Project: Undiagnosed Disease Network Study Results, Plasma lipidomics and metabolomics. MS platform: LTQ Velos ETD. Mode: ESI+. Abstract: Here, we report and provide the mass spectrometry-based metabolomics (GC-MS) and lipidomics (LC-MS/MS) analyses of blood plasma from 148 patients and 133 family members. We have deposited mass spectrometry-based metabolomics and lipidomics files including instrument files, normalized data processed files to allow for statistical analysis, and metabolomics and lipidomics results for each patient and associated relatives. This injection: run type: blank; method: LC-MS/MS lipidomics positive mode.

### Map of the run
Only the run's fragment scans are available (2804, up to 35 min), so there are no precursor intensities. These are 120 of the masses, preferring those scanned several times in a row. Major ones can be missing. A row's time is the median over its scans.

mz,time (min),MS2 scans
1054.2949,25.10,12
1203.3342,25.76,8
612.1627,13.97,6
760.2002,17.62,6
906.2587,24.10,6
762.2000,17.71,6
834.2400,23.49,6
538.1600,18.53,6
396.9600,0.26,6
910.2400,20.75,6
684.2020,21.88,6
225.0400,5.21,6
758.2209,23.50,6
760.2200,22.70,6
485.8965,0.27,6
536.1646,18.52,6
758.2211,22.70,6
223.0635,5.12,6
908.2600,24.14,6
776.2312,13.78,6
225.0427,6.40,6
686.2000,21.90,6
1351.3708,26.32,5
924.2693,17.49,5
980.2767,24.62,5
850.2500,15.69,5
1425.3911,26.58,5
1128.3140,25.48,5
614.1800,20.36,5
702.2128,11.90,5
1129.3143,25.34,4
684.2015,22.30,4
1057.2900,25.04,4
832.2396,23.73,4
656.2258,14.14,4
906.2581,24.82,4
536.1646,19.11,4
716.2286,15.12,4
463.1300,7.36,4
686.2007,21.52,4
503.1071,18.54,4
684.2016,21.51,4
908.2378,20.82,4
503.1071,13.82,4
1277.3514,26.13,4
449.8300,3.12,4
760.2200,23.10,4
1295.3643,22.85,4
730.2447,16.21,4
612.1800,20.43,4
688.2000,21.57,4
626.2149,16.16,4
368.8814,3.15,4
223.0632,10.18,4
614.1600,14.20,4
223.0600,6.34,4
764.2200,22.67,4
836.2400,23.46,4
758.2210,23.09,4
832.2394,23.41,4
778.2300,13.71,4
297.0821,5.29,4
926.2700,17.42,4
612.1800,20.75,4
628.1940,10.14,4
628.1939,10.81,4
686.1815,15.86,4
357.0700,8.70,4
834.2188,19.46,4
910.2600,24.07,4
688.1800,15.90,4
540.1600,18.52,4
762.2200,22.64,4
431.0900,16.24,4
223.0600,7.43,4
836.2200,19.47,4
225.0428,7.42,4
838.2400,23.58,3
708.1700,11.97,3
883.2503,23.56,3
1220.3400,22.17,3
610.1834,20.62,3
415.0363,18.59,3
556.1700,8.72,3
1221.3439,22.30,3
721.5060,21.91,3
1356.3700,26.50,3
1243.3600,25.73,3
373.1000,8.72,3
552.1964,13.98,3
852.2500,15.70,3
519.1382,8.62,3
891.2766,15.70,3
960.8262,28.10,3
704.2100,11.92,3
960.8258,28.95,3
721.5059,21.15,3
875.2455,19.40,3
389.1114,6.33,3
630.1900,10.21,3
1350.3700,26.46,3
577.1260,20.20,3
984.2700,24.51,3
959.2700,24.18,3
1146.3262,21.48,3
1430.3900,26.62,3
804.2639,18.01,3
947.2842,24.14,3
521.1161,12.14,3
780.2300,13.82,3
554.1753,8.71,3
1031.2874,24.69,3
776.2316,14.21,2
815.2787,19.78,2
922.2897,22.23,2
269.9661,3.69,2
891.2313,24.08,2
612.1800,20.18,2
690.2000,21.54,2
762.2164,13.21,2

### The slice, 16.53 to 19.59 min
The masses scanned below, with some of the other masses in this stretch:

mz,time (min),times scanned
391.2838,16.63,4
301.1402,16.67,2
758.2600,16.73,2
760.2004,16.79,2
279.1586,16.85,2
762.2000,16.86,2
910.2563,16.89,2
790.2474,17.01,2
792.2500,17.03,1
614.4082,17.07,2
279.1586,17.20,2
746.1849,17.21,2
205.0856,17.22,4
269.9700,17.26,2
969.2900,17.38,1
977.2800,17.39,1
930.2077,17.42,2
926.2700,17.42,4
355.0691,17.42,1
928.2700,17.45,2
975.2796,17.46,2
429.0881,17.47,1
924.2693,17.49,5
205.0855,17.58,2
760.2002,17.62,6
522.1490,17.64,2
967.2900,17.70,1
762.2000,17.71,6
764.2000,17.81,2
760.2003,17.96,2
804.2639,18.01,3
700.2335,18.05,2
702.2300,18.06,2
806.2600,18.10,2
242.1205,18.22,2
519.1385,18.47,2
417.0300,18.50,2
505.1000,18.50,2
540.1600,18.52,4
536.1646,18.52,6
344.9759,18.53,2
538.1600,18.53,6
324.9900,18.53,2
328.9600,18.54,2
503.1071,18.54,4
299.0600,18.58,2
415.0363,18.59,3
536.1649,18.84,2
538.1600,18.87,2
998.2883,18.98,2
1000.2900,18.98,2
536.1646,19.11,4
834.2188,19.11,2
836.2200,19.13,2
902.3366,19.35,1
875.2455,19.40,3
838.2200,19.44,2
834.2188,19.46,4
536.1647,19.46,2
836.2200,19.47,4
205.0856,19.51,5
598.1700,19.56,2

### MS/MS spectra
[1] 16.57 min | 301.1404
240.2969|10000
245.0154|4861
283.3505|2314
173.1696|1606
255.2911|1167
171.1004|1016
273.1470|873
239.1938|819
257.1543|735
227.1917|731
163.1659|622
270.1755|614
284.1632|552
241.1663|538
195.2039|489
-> Tentative composition C16H22NaO4+. A better scan would help confirm this. Some main peaks are unassigned, so the spectrum may be mixed.

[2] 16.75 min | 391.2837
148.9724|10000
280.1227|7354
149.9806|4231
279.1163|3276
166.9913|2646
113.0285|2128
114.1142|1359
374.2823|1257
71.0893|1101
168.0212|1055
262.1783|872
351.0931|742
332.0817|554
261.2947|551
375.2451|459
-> Tentative composition C24H39O4+. A better scan would help confirm this. Some main peaks are unassigned, so the spectrum may be mixed.

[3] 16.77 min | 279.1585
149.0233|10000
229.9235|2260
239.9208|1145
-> Likely formula C16H22O4 ([M+H]+, ion C16H23O4+). Class: Benzene and substituted derivatives.
Annotated peaks:
- m/z 149.0233 C8H5O3+

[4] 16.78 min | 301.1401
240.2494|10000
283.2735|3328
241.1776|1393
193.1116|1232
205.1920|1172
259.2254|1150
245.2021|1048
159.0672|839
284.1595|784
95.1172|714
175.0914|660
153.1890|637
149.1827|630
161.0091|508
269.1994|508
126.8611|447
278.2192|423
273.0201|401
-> Composition C16H22NaO4+; not identified further. This ion alone may not settle the call. Some main peaks are unassigned, so the spectrum may be mixed.

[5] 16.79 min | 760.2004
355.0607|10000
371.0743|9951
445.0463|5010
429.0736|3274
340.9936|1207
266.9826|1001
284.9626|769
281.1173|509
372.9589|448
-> Reads as siloxane background ion. A better scan would help confirm this.

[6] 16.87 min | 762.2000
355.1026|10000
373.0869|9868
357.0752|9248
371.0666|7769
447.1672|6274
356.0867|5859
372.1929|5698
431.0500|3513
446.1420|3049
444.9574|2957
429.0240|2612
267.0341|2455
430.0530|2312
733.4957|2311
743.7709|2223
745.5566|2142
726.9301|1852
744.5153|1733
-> Reads as siloxane background ion. A better scan would help confirm this.

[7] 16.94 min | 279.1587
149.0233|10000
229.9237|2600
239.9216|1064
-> Likely formula C16H22O4 ([M+H]+, ion C16H23O4+). Class: Benzene and substituted derivatives. A better scan would help confirm this.
Candidates for C16H22O4 [M+H]+, with the chance of each:
- Dibutyl phthalate, CCCCOC(=O)c1ccccc1C(=O)OCCCC, p=0.25
- Diisobutyl phthalate, CC(C)COC(=O)c1ccccc1C(=O)OCC(C)C, p=0.05
- Octyl hydrogen phthalate, CCCCCCCCOC(=O)c1ccccc1C(=O)O, p=0.04
- none of these, p=0.66
Annotated peaks:
- m/z 149.0233 C8H5O3+

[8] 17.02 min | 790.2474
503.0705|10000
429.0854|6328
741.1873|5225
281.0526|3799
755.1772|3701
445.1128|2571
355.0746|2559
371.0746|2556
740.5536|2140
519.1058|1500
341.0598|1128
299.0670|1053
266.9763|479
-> Reads as siloxane background ion. A better scan would help confirm this.

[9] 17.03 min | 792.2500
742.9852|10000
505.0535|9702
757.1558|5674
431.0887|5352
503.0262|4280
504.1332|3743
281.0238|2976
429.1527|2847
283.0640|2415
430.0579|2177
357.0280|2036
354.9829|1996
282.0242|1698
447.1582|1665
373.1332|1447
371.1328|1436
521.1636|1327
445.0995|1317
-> Reads as siloxane background ion. A better scan would help confirm this.

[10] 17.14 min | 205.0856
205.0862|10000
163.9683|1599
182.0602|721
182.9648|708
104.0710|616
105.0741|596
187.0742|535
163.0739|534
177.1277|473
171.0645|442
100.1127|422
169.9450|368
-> Composition C12H13O3+; not identified further. A better scan would help confirm this.

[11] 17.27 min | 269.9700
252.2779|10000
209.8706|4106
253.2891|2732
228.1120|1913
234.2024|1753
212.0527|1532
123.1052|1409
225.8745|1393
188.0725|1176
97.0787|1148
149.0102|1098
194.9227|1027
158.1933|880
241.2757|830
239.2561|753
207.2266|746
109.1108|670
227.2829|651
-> Reads as inorganic or metal-containing ion. A better scan would help confirm this.

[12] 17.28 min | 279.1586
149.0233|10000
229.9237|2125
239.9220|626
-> Likely formula C16H22O4 ([M+H]+, ion C16H23O4+). Class: Benzene and substituted derivatives. A better scan would help confirm this.
Candidates for C16H22O4 [M+H]+, with the chance of each:
- Dibutyl phthalate, CCCCOC(=O)c1ccccc1C(=O)OCCCC, p=0.27
- Diisobutyl phthalate, CC(C)COC(=O)c1ccccc1C(=O)OCC(C)C, p=0.06
- Octyl hydrogen phthalate, CCCCCCCCOC(=O)c1ccccc1C(=O)O, p=0.05
- none of these, p=0.62
Annotated peaks:
- m/z 149.0233 C8H5O3+

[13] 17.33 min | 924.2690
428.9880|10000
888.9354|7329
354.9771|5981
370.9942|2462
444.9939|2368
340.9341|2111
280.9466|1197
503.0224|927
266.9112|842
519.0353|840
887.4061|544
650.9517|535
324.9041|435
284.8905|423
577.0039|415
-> Reads as siloxane background ion. A better scan would help confirm this.

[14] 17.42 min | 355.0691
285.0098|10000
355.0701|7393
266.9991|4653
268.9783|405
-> Reads as siloxane background ion.

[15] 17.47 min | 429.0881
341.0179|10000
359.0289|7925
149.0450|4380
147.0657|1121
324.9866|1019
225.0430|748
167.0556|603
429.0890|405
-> Reads as siloxane background ion.

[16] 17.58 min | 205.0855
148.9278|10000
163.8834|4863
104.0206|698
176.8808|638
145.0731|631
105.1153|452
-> Tentative composition C12H13O3+. A better scan would help confirm this. Some main peaks are unassigned, so the spectrum may be mixed.

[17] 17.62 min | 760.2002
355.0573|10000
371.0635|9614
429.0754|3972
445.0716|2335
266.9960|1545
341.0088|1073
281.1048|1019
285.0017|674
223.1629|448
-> Reads as siloxane background ion. A better scan would help confirm this.

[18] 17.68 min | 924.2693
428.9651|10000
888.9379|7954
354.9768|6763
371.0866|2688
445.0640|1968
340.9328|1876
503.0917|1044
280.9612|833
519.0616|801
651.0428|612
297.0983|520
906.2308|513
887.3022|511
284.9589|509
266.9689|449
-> Reads as siloxane background ion. A better scan would help confirm this.

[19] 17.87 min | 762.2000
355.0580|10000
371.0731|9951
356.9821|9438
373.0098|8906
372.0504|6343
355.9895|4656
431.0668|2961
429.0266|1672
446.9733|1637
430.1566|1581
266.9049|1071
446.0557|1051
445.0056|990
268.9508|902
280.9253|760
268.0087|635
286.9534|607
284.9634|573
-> Reads as siloxane background ion. A better scan would help confirm this.

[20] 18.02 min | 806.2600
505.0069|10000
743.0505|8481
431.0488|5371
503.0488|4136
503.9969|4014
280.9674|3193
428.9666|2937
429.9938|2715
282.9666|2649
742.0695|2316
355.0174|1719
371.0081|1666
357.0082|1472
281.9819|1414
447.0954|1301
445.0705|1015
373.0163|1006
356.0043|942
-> Reads as siloxane background ion. A better scan would help confirm this.

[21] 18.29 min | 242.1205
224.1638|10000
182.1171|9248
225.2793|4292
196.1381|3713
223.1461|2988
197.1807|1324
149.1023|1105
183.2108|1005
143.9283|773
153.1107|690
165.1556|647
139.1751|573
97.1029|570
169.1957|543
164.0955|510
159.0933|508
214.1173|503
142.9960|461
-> Tentative composition C12H20NO2S+. A better scan would help confirm this. Some main peaks are unassigned, so the spectrum may be mixed.

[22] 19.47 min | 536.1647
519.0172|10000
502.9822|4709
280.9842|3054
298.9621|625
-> Reads as siloxane background ion. A better scan would help confirm this.

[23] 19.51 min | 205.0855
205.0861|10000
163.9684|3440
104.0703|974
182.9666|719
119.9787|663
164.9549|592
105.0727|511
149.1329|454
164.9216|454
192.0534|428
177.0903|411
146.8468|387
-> Tentative composition C12H13O3+. A better scan would help confirm this.

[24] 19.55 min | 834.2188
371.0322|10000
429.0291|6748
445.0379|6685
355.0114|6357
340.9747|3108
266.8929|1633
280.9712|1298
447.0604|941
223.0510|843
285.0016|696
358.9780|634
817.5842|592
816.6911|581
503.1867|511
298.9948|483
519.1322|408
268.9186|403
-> Reads as siloxane background ion. A better scan would help confirm this.

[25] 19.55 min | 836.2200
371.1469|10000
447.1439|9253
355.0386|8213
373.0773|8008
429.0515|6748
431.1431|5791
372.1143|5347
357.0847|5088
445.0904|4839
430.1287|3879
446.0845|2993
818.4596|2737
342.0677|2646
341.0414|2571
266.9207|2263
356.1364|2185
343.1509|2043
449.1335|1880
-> Reads as siloxane background ion. A better scan would help confirm this.

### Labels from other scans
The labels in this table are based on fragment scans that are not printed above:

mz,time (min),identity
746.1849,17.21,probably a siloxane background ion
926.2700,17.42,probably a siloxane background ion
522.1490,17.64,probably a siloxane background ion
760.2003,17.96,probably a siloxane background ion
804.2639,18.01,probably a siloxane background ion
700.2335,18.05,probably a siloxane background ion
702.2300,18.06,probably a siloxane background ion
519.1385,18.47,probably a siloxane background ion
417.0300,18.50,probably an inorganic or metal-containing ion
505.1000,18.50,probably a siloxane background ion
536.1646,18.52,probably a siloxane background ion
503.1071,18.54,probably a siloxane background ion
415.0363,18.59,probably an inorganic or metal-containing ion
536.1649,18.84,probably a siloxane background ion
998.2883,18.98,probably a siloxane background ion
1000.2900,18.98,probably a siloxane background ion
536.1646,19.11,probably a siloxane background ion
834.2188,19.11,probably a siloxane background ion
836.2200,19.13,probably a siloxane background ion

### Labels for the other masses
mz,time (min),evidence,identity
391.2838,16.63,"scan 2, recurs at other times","tentatively C24H39O4+ (the spectrum may be mixed) (perhaps background, or a peak's tail)"
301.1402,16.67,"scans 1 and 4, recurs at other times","tentatively C16H22NaO4+ (the spectrum may be mixed) (perhaps background, or a peak's tail)"
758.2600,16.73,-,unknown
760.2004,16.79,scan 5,probably a siloxane background ion
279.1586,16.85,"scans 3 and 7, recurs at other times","probably C16H22O4 [M+H]+ (perhaps background, or a peak's tail)"
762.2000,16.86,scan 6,probably a siloxane background ion
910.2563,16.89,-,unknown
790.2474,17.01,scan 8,probably a siloxane background ion
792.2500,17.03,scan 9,probably a siloxane background ion
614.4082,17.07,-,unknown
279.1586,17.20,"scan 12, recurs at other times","probably C16H22O4 [M+H]+ (perhaps background, or a peak's tail)"
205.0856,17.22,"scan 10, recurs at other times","probably C12H13O3+ (perhaps background, or a peak's tail)"
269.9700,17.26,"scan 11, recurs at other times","probably an inorganic or metal-containing ion (perhaps background, or a peak's tail)"
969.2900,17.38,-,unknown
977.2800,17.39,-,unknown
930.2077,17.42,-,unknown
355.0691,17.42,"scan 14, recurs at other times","probably a siloxane background ion (perhaps background, or a peak's tail)"
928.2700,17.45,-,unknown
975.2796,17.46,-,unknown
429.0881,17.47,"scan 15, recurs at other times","probably a siloxane background ion (perhaps background, or a peak's tail)"
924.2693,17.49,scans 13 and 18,probably a siloxane background ion
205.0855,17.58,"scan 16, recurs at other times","tentatively C12H13O3+ (the spectrum may be mixed) (perhaps background, or a peak's tail)"
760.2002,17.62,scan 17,probably a siloxane background ion
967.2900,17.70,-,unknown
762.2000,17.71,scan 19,probably a siloxane background ion
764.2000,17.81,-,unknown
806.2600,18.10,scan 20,probably a siloxane background ion
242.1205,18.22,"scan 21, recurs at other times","tentatively C12H20NO2S+ (the spectrum may be mixed) (perhaps background, or a peak's tail)"
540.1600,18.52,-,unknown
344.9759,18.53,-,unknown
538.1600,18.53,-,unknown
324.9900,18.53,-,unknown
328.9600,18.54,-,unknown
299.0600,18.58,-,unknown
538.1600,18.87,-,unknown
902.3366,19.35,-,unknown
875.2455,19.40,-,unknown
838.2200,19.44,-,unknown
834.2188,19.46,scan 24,probably a siloxane background ion
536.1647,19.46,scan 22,probably a siloxane background ion
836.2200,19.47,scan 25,probably a siloxane background ion
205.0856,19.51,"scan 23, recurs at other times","tentatively C12H13O3+ (perhaps background, or a peak's tail)"
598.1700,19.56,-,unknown